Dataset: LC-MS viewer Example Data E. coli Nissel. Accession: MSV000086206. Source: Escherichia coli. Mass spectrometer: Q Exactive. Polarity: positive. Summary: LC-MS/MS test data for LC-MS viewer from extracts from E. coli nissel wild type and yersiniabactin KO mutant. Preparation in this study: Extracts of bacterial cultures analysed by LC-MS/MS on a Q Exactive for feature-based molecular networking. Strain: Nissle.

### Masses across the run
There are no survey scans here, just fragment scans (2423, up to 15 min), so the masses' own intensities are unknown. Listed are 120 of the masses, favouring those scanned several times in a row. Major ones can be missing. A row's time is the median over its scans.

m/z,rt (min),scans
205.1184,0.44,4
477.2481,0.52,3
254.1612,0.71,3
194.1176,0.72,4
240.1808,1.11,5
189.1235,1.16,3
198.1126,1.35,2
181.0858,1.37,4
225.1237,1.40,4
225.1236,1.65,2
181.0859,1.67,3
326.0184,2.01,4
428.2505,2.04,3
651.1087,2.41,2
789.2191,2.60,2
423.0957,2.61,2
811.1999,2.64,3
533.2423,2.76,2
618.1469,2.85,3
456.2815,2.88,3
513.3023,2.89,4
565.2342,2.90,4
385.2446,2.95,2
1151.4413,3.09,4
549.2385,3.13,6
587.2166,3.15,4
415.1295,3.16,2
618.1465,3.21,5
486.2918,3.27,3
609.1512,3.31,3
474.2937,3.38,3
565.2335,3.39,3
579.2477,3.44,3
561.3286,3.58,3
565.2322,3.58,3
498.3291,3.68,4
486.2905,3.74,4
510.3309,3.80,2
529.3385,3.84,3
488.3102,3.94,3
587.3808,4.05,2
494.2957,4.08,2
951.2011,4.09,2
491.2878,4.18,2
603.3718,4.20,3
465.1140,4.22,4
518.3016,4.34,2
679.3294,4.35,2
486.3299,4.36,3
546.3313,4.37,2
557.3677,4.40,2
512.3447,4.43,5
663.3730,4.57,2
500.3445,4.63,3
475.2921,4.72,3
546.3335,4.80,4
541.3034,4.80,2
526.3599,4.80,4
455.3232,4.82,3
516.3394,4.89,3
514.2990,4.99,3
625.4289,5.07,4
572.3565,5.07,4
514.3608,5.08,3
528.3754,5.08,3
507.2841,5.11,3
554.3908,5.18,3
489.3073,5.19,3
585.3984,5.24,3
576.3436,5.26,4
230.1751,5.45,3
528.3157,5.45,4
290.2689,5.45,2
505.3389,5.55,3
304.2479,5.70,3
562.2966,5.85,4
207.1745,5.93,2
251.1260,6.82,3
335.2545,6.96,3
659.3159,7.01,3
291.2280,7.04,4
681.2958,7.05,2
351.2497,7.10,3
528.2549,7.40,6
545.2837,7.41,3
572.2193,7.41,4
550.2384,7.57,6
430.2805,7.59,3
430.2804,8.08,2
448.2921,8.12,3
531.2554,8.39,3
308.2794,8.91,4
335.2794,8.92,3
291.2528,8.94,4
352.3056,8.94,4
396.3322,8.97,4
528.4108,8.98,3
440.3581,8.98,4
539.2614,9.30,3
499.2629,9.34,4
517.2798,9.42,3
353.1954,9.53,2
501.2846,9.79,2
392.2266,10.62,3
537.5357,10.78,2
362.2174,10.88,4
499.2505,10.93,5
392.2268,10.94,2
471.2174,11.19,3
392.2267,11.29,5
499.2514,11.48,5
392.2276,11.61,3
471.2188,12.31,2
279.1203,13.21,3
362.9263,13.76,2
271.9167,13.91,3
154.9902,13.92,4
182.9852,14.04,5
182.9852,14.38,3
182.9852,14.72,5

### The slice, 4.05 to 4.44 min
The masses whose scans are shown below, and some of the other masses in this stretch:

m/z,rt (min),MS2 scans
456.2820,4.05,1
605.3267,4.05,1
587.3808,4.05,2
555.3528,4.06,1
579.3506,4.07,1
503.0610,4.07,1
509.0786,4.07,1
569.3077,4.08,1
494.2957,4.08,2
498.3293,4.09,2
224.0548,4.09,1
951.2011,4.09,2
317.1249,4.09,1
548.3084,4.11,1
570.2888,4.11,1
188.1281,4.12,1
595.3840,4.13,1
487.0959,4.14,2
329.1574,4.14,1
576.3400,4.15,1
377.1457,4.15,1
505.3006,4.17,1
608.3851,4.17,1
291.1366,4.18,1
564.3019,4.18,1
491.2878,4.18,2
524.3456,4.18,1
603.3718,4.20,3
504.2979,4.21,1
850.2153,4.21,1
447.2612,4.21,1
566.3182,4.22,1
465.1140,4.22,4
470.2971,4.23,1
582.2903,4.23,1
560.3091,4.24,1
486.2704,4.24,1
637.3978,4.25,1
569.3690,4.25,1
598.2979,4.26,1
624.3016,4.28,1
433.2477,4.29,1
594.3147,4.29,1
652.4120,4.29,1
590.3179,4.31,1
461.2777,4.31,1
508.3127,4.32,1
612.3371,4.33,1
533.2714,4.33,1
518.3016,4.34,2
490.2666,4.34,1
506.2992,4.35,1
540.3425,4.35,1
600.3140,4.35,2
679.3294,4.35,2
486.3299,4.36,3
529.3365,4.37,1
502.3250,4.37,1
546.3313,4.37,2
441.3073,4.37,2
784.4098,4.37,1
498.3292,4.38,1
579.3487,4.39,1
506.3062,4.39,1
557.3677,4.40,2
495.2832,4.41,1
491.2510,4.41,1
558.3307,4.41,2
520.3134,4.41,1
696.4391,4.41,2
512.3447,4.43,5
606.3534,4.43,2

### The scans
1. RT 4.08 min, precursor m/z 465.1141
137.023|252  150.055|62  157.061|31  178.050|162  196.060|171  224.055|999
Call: [M+H]+ of C20H20N2O11; best candidate, uncertain: 2,3-dihydroxy-N-benzoylserine dimer, O=C(NC(COC(=O)C(CO)NC(=O)c1cccc(O)c1O)C(=O)O)c1cccc(O)c1O.
Annotated peaks: 137.023 C7H5O3+; 150.055 C8H8NO2+; 178.050 C9H8NO3+; 196.060 C9H10NO4+; 224.055 C10H10NO5+
Chance of each structure for C20H20N2O11 [M+H]+: 2,3-dihydroxy-N-benzoylserine dimer, O=C(NC(COC(=O)C(CO)NC(=O)c1cccc(O)c1O)C(=O)O)c1cccc(O)c1O, p=58%; something else, p=42%

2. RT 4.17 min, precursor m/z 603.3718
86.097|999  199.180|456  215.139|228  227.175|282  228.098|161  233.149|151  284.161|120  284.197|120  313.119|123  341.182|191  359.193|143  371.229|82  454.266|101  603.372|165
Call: Likely formula C27H50N6O9 ([M+H]+, ion C27H51N6O9+).
Annotated peaks: 86.097 C5H12N+; 199.180 C11H23N2O+; 215.139 C10H19N2O3+; 227.175 C12H23N2O2+; 228.098 C9H14N3O4+; 233.149 C10H21N2O4+; 284.161 C13H22N3O4+; 284.197 C14H26N3O3+; 359.193 C15H27N4O6+; 454.266 C21H36N5O6+; 603.372 C27H51N6O9+ (precursor)

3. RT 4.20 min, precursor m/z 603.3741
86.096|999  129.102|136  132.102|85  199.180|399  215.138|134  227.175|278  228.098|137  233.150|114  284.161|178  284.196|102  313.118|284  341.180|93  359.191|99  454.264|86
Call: Likely formula C27H50N6O9 ([M+H]+, ion C27H51N6O9+). Class: Carboxylic acids and derivatives.
Annotated peaks: 86.096 C5H12N+; 129.102 C6H13N2O+; 132.102 C6H14NO2+; 199.180 C11H23N2O+; 215.138 C10H19N2O3+; 227.175 C12H23N2O2+; 228.098 C9H14N3O4+; 233.150 C10H21N2O4+; 284.161 C13H22N3O4+; 284.196 C14H26N3O3+; 341.180 C14H29O9+

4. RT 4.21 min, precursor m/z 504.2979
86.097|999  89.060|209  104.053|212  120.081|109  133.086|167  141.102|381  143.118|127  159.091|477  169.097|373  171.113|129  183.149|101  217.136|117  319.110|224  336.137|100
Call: By mass alone: 169.097 C8H13N2O2+, 159.091 C10H11N2+, 143.118 C7H15N2O+, 141.102 C7H13N2O+, 133.086 C6H13O3+, 120.081 C8H10N+, 89.060 C4H9O2+, 86.097 C5H12N+. Commonly read as 159.091 (tryptophan immonium), 133.086 (polyethylene glycol unit), 89.060 (polyethylene glycol unit), though other structures fit.

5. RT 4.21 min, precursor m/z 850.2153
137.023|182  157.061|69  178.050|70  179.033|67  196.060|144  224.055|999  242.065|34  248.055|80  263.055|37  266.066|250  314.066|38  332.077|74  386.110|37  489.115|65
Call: Tentatively O=C(NC(COC(=O)C(COC(=O)C(CO)NC(=O)c1cccc(O)c1O)NC(=O)c1cccc(O)c1O)C(=O)O)c1cc(C2OC(CO)C(O)C(O)C2O)cc(O)c1O or a related isomer (C36H39N3O21, [M+H]+). Class: Peptidomimetics.
Annotated peaks: 137.023 C7H5O3+; 157.061 C6H9N2O3+; 178.050 C9H8NO3+; 179.033 C9H7O4+; 196.060 C9H10NO4+; 224.055 C10H10NO5+; 248.055 C12H10NO5+; 266.066 C12H12NO6+; 332.077 C16H14NO7+; 489.115 C22H21N2O11+
Chance of each structure for C36H39N3O21 [M+H]+: O=C(NC(COC(=O)C(COC(=O)C(CO)NC(=O)c1cccc(O)c1O)NC(=O)c1cccc(O)c1O)C(=O)O)c1cc(C2OC(CO)C(O)C(O)C2O)cc(O)c1O, p=18%; something else, p=82%

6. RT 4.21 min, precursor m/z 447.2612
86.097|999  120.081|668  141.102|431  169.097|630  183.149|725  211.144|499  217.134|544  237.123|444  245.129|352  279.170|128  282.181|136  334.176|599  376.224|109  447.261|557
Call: Likely formula C23H34N4O5 ([M+H]+, ion C23H35N4O5+). Class: Polypeptides.
Annotated peaks: 86.097 C5H12N+; 120.081 C8H10N+; 141.102 C7H13N2O+; 169.097 C8H13N2O2+; 183.149 C10H19N2O+; 211.144 C11H19N2O2+; 217.134 C13H17N2O+; 237.123 C12H17N2O3+; 245.129 C14H17N2O2+; 279.170 C15H23N2O3+; 282.181 C14H24N3O3+; 334.176 C17H24N3O4+; 376.224 C20H30N3O4+ (loss of C3H5NO); 447.261 C23H35N4O5+ (precursor)
Chance of each structure for C23H34N4O5 [M+H]+: CC(C)CC(N)C(=O)N1CCCC1C(=O)NC(C)C(=O)NC(Cc1ccccc1)C(=O)O (in silico), p=6%; CCC(C)C(N)C(=O)N1CCCC1C(=O)NC(C)C(=O)NC(Cc1ccccc1)C(=O)O (in silico), p=4%; something else, p=90%

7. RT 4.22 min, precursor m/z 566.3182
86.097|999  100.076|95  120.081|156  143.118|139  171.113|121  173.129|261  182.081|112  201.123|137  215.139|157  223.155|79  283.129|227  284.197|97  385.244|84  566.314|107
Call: Likely formula C27H43N5O8 ([M+H]+, ion C27H44N5O8+).
Annotated peaks: 86.097 C5H12N+; 100.076 C5H10NO+; 120.081 C8H10N+; 143.118 C7H15N2O+; 171.113 C8H15N2O2+; 173.129 C8H17N2O2+; 182.081 C9H12NO3+; 201.123 C9H17N2O3+; 215.139 C10H19N2O3+; 283.129 C13H19N2O5+; 284.197 C14H26N3O3+; 385.244 C18H33N4O5+; 566.314 C27H44N5O8+ (precursor)

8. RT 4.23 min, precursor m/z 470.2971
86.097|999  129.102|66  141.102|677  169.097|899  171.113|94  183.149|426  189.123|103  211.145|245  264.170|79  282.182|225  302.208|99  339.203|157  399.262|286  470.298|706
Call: Best ion formula, uncertain: C22H40N5O6+.
Annotated peaks: 86.097 C5H12N+; 129.102 C6H13N2O+; 141.102 C7H13N2O+; 169.097 C8H13N2O2+; 171.113 C8H15N2O2+; 183.149 C10H19N2O+; 189.123 C8H17N2O3+; 211.145 C11H19N2O2+; 264.170 C14H22N3O2+; 282.182 C14H24N3O3+; 302.208 C14H28N3O4+; 339.203 C16H27N4O4+; 470.298 C22H40N5O6+ (precursor)

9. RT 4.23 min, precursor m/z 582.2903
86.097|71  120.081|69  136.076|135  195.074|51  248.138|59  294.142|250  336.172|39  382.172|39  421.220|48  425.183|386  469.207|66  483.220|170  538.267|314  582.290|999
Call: By mass alone: 136.076 C8H10NO+, 120.081 C8H10N+, 86.097 C5H12N+. Commonly read as 136.076 (tyrosine immonium), 120.081 (phenylalanine immonium), 86.097 (leucine or isoleucine immonium), though other structures fit.

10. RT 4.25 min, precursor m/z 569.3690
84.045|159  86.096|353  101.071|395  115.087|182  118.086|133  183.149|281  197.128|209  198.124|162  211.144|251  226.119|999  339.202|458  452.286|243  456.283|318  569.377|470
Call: By mass alone: 118.086 C5H12NO2+, 115.087 C5H11N2O+, 101.071 C4H9N2O+, 86.096 C5H12N+, 84.045 C4H6NO+. Commonly read as 86.096 (leucine or isoleucine immonium), 84.045 (glutamate or glutamine fragment), though other structures fit.

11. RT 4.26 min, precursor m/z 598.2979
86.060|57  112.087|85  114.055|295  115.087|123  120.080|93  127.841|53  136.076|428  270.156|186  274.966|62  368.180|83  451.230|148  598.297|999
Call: Likely formula C29H39N7O7 ([M+H]+, ion C29H40N7O7+). Class: Polypeptides.
Annotated peaks: 86.060 C4H8NO+; 112.087 C5H10N3+; 114.055 C5H8NO2+; 115.087 C5H11N2O+; 120.080 C8H10N+; 136.076 C8H10NO+; 368.180 C15H24N6O5+•; 451.230 C20H31N6O6+; 598.297 C29H40N7O7+ (precursor)

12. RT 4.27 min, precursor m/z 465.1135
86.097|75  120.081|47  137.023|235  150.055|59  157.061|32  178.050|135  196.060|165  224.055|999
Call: [M+H]+ of C20H20N2O11; best candidate, uncertain: 2,3-dihydroxy-N-benzoylserine dimer, O=C(NC(COC(=O)C(CO)NC(=O)c1cccc(O)c1O)C(=O)O)c1cccc(O)c1O.
Annotated peaks: 86.097 C5H12N+; 120.081 C8H10N+; 137.023 C7H5O3+; 150.055 C8H8NO2+; 178.050 C9H8NO3+; 196.060 C9H10NO4+; 224.055 C10H10NO5+
Chance of each structure for C20H20N2O11 [M+H]+: 2,3-dihydroxy-N-benzoylserine dimer, O=C(NC(COC(=O)C(CO)NC(=O)c1cccc(O)c1O)C(=O)O)c1cccc(O)c1O, p=58%; something else, p=42%

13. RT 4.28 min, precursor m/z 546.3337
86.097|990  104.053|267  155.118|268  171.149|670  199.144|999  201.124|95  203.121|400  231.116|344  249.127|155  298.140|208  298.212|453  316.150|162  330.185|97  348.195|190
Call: By mass alone: 171.149 C9H19N2O+, 155.118 C8H15N2O+, 86.097 C5H12N+. Commonly read as 86.097 (leucine or isoleucine immonium), though other structures fit.

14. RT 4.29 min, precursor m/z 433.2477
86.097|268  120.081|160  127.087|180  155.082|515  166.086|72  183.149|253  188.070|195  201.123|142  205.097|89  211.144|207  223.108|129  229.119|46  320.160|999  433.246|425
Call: By mass alone: 155.082 C7H11N2O2+, 127.087 C6H11N2O+, 120.081 C8H10N+, 86.097 C5H12N+. Commonly read as 120.081 (phenylalanine immonium), 86.097 (leucine or isoleucine immonium), though other structures fit.

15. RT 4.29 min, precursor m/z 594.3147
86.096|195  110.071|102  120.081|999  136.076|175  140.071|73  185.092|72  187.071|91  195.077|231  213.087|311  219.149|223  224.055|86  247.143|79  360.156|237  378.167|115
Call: Candidate ion formulas, none certain: C31H45N3NaO7+ 0.09. By mass alone: 140.071 C7H10NO2+, 136.076 C8H10NO+, 120.081 C8H10N+, 110.071 C5H8N3+, 86.096 C5H12N+. Commonly read as 136.076 (tyrosine immonium), 120.081 (phenylalanine immonium), 86.096 (leucine or isoleucine immonium), though other structures fit.

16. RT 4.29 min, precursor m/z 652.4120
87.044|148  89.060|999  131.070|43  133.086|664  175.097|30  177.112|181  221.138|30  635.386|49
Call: Formula C28H58O15, ion [M+NH4]+. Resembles HO-PEG14-OH (OCCOCCOCCOCCOCCOCCOCCOCCOCCOCCOCCOCCOCCOCCO) but not peak for peak; possibly an isomer.
Annotated peaks: 87.044 C4H7O2+; 89.060 C4H9O2+; 131.070 C6H11O3+; 133.086 C6H13O3+; 175.097 C8H15O4+; 177.112 C8H17O4+; 221.138 C10H21O5+; 635.386 C28H59O15+ (loss of NH3)

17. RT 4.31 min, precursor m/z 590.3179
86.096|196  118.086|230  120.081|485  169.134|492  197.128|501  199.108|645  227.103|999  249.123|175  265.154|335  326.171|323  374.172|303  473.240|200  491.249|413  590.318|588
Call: Likely formula C29H43N5O8 ([M+H]+, ion C29H44N5O8+). Class: Polypeptides.
Annotated peaks: 86.096 C5H12N+; 118.086 C5H12NO2+; 120.081 C8H10N+; 169.134 C9H17N2O+; 197.128 C10H17N2O2+; 199.108 C9H15N2O3+; 227.103 C10H15N2O4+; 249.123 C13H17N2O3+; 265.154 C14H21N2O3+; 326.171 C15H24N3O5+; 374.172 C19H24N3O5+; 473.240 C24H33N4O6+; 491.249 C24H35N4O7+ (loss of C5H9NO); 590.318 C29H44N5O8+ (precursor)
Chance of each structure for C29H43N5O8 [M+H]+: CC(C)C(N)C(=O)N1CCCC1C(=O)NC(CCC(=O)O)C(=O)NC(Cc1ccccc1)C(=O)NC(C(=O)O)C(C)C (in silico), p=21%; something else, p=79%

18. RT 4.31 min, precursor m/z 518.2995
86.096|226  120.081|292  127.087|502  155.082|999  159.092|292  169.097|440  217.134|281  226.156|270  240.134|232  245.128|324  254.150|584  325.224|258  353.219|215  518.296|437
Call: By mass alone: 159.092 C10H11N2+, 155.082 C7H11N2O2+, 127.087 C6H11N2O+, 120.081 C8H10N+, 86.096 C5H12N+. Commonly read as 159.092 (tryptophan immonium), 120.081 (phenylalanine immonium), 86.096 (leucine or isoleucine immonium), though other structures fit.

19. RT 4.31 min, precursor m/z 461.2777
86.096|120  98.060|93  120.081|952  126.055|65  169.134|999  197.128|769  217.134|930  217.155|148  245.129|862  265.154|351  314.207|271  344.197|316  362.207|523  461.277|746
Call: By mass alone: 169.134 C9H17N2O+, 120.081 C8H10N+, 98.060 C5H8NO+, 86.096 C5H12N+. Commonly read as 120.081 (phenylalanine immonium), though other structures fit.

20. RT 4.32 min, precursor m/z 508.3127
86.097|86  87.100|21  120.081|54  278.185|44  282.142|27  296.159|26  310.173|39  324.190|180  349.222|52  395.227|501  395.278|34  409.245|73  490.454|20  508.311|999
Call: By mass alone: 120.081 C8H10N+, 86.097 C5H12N+. Commonly read as 86.097 (leucine or isoleucine immonium), though other structures fit.

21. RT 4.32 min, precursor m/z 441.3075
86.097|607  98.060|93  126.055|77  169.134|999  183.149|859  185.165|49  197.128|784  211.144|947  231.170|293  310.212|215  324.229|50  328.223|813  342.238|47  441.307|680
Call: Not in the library, but it fragments like diprotin A (CCC(C)C(N)C(=O)N1CCCC1C(=O)NC(C(=O)O)C(C)CC) offset by +99.0684 = +C5H9NO. Likely C22H40N4O5, observed as [M+H]+. The scaffold is a hypothesis.
Annotated peaks: 86.097 C5H12N+; 98.060 C5H8NO+; 126.055 C6H8NO2+; 169.134 C9H17N2O+; 183.149 C10H19N2O+; 185.165 C10H21N2O+; 197.128 C10H17N2O2+; 211.144 C11H19N2O2+; 231.170 C11H23N2O3+; 310.212 C16H28N3O3+; 328.223 C16H30N3O4+; 342.238 C17H32N3O4+ (loss of C5H9NO); 441.307 C22H41N4O5+ (precursor)

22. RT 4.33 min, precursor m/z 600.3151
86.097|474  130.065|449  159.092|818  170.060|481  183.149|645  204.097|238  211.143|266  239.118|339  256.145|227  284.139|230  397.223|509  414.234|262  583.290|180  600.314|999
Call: Mass differences fit NH3 to 583.290. By mass alone: 159.092 C10H11N2+, 130.065 C9H8N+, 86.097 C5H12N+. Commonly read as 159.092 (tryptophan immonium), 130.065 (indole methylene), 86.097 (leucine or isoleucine immonium), though other structures fit.

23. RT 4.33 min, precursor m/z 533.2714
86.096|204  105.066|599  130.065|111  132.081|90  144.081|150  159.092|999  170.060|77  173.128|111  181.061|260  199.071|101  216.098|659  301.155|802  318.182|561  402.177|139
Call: Candidate ion formulas, none certain: C25H37N6O7+ 0.22. By mass alone: 159.092 C10H11N2+, 144.081 C10H10N+, 132.081 C9H10N+, 130.065 C9H8N+, 105.066 C3H9N2O2+, 86.096 C5H12N+. Commonly read as 159.092 (tryptophan immonium), 86.096 (leucine or isoleucine immonium), though other structures fit.

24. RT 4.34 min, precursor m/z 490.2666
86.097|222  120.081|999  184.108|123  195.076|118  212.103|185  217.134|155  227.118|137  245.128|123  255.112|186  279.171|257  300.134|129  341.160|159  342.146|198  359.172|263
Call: Likely formula C24H35N5O6 ([M+H]+, ion C24H36N5O6+).
Annotated peaks: 86.097 C5H12N+; 120.081 C8H10N+; 184.108 C8H14N3O2+; 195.076 C9H11N2O3+; 212.103 C9H14N3O3+; 217.134 C13H17N2O+; 227.118 C14H15N2O+; 245.128 C14H17N2O2+; 255.112 C15H15N2O2+; 279.171 C15H23N2O3+; 300.134 C16H18N3O3+; 341.160 C18H21N4O3+; 342.146 C18H20N3O4+; 359.172 C18H23N4O4+

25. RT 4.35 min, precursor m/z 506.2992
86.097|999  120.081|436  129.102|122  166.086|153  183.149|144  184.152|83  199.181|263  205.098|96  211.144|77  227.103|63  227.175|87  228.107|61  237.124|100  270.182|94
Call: By mass alone: 129.102 C6H13N2O+, 120.081 C8H10N+, 86.097 C5H12N+. Commonly read as 120.081 (phenylalanine immonium), 86.097 (leucine or isoleucine immonium), though other structures fit.

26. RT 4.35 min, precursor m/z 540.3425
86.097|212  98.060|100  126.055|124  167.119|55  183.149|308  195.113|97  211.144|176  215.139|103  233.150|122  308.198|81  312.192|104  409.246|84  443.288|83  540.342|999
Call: Likely formula C26H45N5O7 ([M+H]+, ion C26H46N5O7+).
Annotated peaks: 86.097 C5H12N+; 98.060 C5H8NO+; 126.055 C6H8NO2+; 167.119 C9H15N2O+; 183.149 C10H19N2O+; 195.113 C10H15N2O2+; 211.144 C11H19N2O2+; 215.139 C10H19N2O3+; 233.150 C10H21N2O4+; 308.198 C16H26N3O3+; 312.192 C15H26N3O4+; 409.246 C20H33N4O5+; 540.342 C26H46N5O7+ (precursor)
Chance of each structure for C26H45N5O7 [M+H]+: CCC(C)C(N)C(=O)N1CCCC1C(=O)N1CCCC1C(=O)NC(CC(C)C)C(=O)NC(C(=O)O)C(C)O, p=46%; CCC(C)C(N)C(=O)N1CCCC1C(=O)N1CCCC1C(=O)NC(C(=O)NC(C(=O)O)C(C)O)C(C)CC (in silico), p=4%; CC(C)CC(N)C(=O)N1CCCC1C(=O)N1CCCC1C(=O)NC(CC(C)C)C(=O)NC(C(=O)O)C(C)O (in silico), p=3%; something else, p=47%

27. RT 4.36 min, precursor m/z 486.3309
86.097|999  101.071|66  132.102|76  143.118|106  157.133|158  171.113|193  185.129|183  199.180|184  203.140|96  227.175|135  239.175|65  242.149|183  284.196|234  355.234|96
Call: Likely formula C23H43N5O6 ([M+H]+, ion C23H44N5O6+).
Annotated peaks: 86.097 C5H12N+; 101.071 C4H9N2O+; 132.102 C6H14NO2+; 143.118 C7H15N2O+; 157.133 C8H17N2O+; 171.113 C8H15N2O2+; 185.129 C9H17N2O2+; 199.180 C11H23N2O+; 203.140 C9H19N2O3+; 227.175 C12H23N2O2+; 239.175 C13H23N2O2+; 242.149 C11H20N3O3+; 284.196 C14H26N3O3+; 355.234 C17H31N4O4+

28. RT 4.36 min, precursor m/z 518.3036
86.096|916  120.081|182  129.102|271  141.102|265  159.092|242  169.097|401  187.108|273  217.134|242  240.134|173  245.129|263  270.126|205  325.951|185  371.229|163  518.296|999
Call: By mass alone: 169.097 C8H13N2O2+, 159.092 C10H11N2+, 141.102 C7H13N2O+, 120.081 C8H10N+, 86.096 C5H12N+. Commonly read as 159.092 (tryptophan immonium), 120.081 (phenylalanine immonium), 86.096 (leucine or isoleucine immonium), though other structures fit.

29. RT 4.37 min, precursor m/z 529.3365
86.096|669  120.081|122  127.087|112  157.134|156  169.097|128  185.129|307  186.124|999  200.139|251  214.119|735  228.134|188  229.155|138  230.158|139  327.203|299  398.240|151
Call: Likely formula C24H44N6O7 ([M+H]+, ion C24H45N6O7+).
Annotated peaks: 86.096 C5H12N+; 120.081 C8H10N+; 127.087 C6H11N2O+; 157.134 C8H17N2O+; 169.097 C8H13N2O2+; 185.129 C9H17N2O2+; 186.124 C8H16N3O2+; 200.139 C9H18N3O2+; 214.119 C9H16N3O3+; 228.134 C10H18N3O3+; 229.155 C11H21N2O3+; 327.203 C15H27N4O4+; 398.240 C18H32N5O5+

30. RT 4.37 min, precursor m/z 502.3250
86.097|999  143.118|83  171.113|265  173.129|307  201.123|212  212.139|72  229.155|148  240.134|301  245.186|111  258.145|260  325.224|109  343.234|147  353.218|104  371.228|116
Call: Likely formula C23H43N5O7 ([M+H]+, ion C23H44N5O7+).
Annotated peaks: 86.097 C5H12N+; 143.118 C7H15N2O+; 171.113 C8H15N2O2+; 173.129 C8H17N2O2+; 201.123 C9H17N2O3+; 212.139 C10H18N3O2+; 229.155 C11H21N2O3+; 240.134 C11H18N3O3+; 245.186 C12H25N2O3+; 258.145 C11H20N3O4+; 343.234 C16H31N4O4+; 353.218 C17H29N4O4+; 371.228 C17H31N4O5+

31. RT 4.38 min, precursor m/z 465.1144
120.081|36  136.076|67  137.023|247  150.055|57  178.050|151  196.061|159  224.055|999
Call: [M+H]+ of C20H20N2O11; best candidate, uncertain: 2,3-dihydroxy-N-benzoylserine dimer, O=C(NC(COC(=O)C(CO)NC(=O)c1cccc(O)c1O)C(=O)O)c1cccc(O)c1O.
Annotated peaks: 136.076 C8H10NO+; 137.023 C7H5O3+; 150.055 C8H8NO2+; 178.050 C9H8NO3+; 196.061 C9H10NO4+; 224.055 C10H10NO5+
Chance of each structure for C20H20N2O11 [M+H]+: 2,3-dihydroxy-N-benzoylserine dimer, O=C(NC(COC(=O)C(CO)NC(=O)c1cccc(O)c1O)C(=O)O)c1cccc(O)c1O, p=58%; something else, p=42%

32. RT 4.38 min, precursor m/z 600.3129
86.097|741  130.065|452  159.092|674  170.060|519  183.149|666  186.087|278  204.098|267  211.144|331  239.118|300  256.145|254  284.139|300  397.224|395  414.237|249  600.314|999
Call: Candidate ion formulas, none certain: C28H46N3O11+ 0.58. Assuming C28H46N3O11+: fragment formulas: 284.139 C16H18N3O2+, 256.145 C15H18N3O+, 239.118 C15H15N2O+, 211.144 C11H19N2O2+, 204.098 C7H14N3O4+, 186.087 C7H12N3O3+, 183.149 C10H19N2O+, 170.060 C11H8NO+, 159.092 C10H11N2+, 130.065 C9H8N+, 86.097 C5H12N+.

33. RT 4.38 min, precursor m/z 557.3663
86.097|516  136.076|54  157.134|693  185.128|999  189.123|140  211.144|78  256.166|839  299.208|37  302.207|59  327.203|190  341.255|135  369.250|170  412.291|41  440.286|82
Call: Likely formula C26H48N6O7 ([M+H]+, ion C26H49N6O7+). Class: Polypeptides.
Annotated peaks: 86.097 C5H12N+; 136.076 C8H10NO+; 157.134 C8H17N2O+; 185.128 C9H17N2O2+; 189.123 C8H17N2O3+; 211.144 C11H19N2O2+; 256.166 C12H22N3O3+; 302.207 C14H28N3O4+; 327.203 C15H27N4O4+; 341.255 C17H33N4O3+; 369.250 C18H33N4O4+; 412.291 C20H38N5O4+; 440.286 C21H38N5O5+

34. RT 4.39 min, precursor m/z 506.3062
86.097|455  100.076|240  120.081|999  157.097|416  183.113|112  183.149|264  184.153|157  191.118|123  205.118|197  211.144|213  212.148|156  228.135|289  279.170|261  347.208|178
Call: By mass alone: 157.097 C7H13N2O2+, 120.081 C8H10N+, 100.076 C5H10NO+, 86.097 C5H12N+. Commonly read as 120.081 (phenylalanine immonium), 86.097 (leucine or isoleucine immonium), though other structures fit.

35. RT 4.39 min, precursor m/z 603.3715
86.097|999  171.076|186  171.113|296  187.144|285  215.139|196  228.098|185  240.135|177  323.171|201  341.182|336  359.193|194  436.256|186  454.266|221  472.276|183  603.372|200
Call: Likely formula C27H50N6O9 ([M+H]+, ion C27H51N6O9+). Class: Carboxylic acids and derivatives.
Annotated peaks: 86.097 C5H12N+; 171.076 C7H11N2O3+; 171.113 C8H15N2O2+; 187.144 C9H19N2O2+; 215.139 C10H19N2O3+; 228.098 C9H14N3O4+; 240.135 C11H18N3O3+; 359.193 C15H27N4O6+; 436.256 C20H38NO9+; 454.266 C21H36N5O6+; 472.276 C21H38N5O7+; 603.372 C27H51N6O9+ (precursor)

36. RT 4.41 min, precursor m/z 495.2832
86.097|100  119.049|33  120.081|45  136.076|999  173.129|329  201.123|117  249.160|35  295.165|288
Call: Candidate ion formulas, none certain: C27H40N2NaO5+ 0.14. By mass alone: 173.129 C8H17N2O2+, 136.076 C8H10NO+, 86.097 C5H12N+. Commonly read as 136.076 (tyrosine immonium), though other structures fit.

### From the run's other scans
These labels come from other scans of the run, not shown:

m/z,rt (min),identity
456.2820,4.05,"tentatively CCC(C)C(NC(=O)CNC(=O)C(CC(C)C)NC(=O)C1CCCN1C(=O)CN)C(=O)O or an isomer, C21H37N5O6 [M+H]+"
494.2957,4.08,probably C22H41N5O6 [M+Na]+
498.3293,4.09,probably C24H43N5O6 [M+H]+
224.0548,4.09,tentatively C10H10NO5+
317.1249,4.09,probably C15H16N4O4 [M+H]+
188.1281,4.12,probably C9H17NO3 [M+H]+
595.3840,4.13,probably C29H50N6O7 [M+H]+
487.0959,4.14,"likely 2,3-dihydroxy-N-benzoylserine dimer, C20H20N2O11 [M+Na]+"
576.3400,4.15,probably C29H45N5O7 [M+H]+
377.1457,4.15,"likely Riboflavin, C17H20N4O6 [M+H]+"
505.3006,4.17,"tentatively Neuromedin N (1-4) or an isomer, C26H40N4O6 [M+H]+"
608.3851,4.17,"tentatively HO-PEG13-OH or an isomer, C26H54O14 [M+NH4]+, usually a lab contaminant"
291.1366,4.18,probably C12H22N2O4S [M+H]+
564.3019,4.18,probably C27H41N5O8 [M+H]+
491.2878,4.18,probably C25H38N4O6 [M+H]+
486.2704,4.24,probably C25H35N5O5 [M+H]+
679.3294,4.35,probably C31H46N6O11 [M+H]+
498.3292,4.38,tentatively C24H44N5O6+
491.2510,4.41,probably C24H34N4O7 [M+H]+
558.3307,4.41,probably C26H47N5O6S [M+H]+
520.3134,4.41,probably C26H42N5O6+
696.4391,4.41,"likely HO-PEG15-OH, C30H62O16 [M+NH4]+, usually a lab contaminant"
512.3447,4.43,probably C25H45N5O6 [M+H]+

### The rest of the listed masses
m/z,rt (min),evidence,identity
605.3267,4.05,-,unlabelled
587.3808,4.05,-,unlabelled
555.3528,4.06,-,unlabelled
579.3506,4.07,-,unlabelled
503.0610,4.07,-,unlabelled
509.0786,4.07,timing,"probably [M+2Na-H]+ of the molecule that gives 487.0959 (likely 2,3-dihydroxy-N-benzoylserine dimer)"
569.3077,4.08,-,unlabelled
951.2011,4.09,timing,"probably [2M+Na]+ of the molecule that gives 487.0959 (likely 2,3-dihydroxy-N-benzoylserine dimer)"
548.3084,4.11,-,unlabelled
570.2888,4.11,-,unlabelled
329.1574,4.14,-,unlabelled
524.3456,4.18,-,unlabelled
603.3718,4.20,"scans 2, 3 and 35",probably C27H50N6O9 [M+H]+
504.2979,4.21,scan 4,unlabelled
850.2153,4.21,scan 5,"tentatively O=C(NC(COC(=O)C(COC(=O)C(CO)NC(=O)c1cccc(O)c1O)NC(=O)c1cccc(O)c1O)C(=O)O)c1cc(C2OC(CO)C(O)C(O)C2O)cc(O)c1O or an isomer, C36H39N3O21 [M+H]+"
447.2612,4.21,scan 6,probably C23H34N4O5 [M+H]+
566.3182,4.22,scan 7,probably C27H43N5O8 [M+H]+
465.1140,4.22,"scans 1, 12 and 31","tentatively 2,3-dihydroxy-N-benzoylserine dimer, C20H20N2O11 [M+H]+"
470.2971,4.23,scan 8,tentatively C22H40N5O6+
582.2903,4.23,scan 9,unlabelled
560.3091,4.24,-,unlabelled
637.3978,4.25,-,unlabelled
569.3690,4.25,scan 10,unlabelled
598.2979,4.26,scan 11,probably C29H39N7O7 [M+H]+
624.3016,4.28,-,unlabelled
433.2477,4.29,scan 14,unlabelled
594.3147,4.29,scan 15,unlabelled
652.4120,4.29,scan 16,"tentatively HO-PEG14-OH or an isomer, C28H58O15 [M+NH4]+, usually a lab contaminant"
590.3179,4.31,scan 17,probably C29H43N5O8 [M+H]+
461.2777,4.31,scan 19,unlabelled
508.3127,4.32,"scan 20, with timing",probably [M+Na]+ of the molecule that gives 486.3299 (C23H43N5O6)
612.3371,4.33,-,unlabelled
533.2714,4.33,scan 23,unlabelled
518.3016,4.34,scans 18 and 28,unlabelled
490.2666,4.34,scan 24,probably C24H35N5O6 [M+H]+
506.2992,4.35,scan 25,unlabelled
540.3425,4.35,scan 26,probably C26H45N5O7 [M+H]+
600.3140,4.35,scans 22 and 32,unlabelled
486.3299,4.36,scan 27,probably C23H43N5O6 [M+H]+
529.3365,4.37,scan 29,probably C24H44N6O7 [M+H]+
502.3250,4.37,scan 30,probably C23H43N5O7 [M+H]+
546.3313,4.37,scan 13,unlabelled
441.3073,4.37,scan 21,probably C22H40N4O5 [M+H]+
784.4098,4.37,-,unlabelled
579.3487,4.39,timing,probably [M+Na]+ of the molecule that gives 557.3677 (C26H48N6O7)
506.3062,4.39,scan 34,unlabelled
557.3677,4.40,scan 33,probably C26H48N6O7 [M+H]+
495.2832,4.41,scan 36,unlabelled
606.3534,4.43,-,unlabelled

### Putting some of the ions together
- At 4.14 min, 3 masses probably come from one molecule, likely 2,3-dihydroxy-N-benzoylserine dimer (C20H20N2O11): 487.0959 [M+Na]+, 509.0786 [M+2Na-H]+ and 951.2011 [2M+Na]+.
- At 4.36 min, 2 masses probably come from one molecule, C23H43N5O6: 486.3299 [M+H]+ and 508.3127 [M+Na]+.
- At 4.40 min, 2 masses probably come from one molecule, C26H48N6O7: 557.3677 [M+H]+ and 579.3487 [M+Na]+.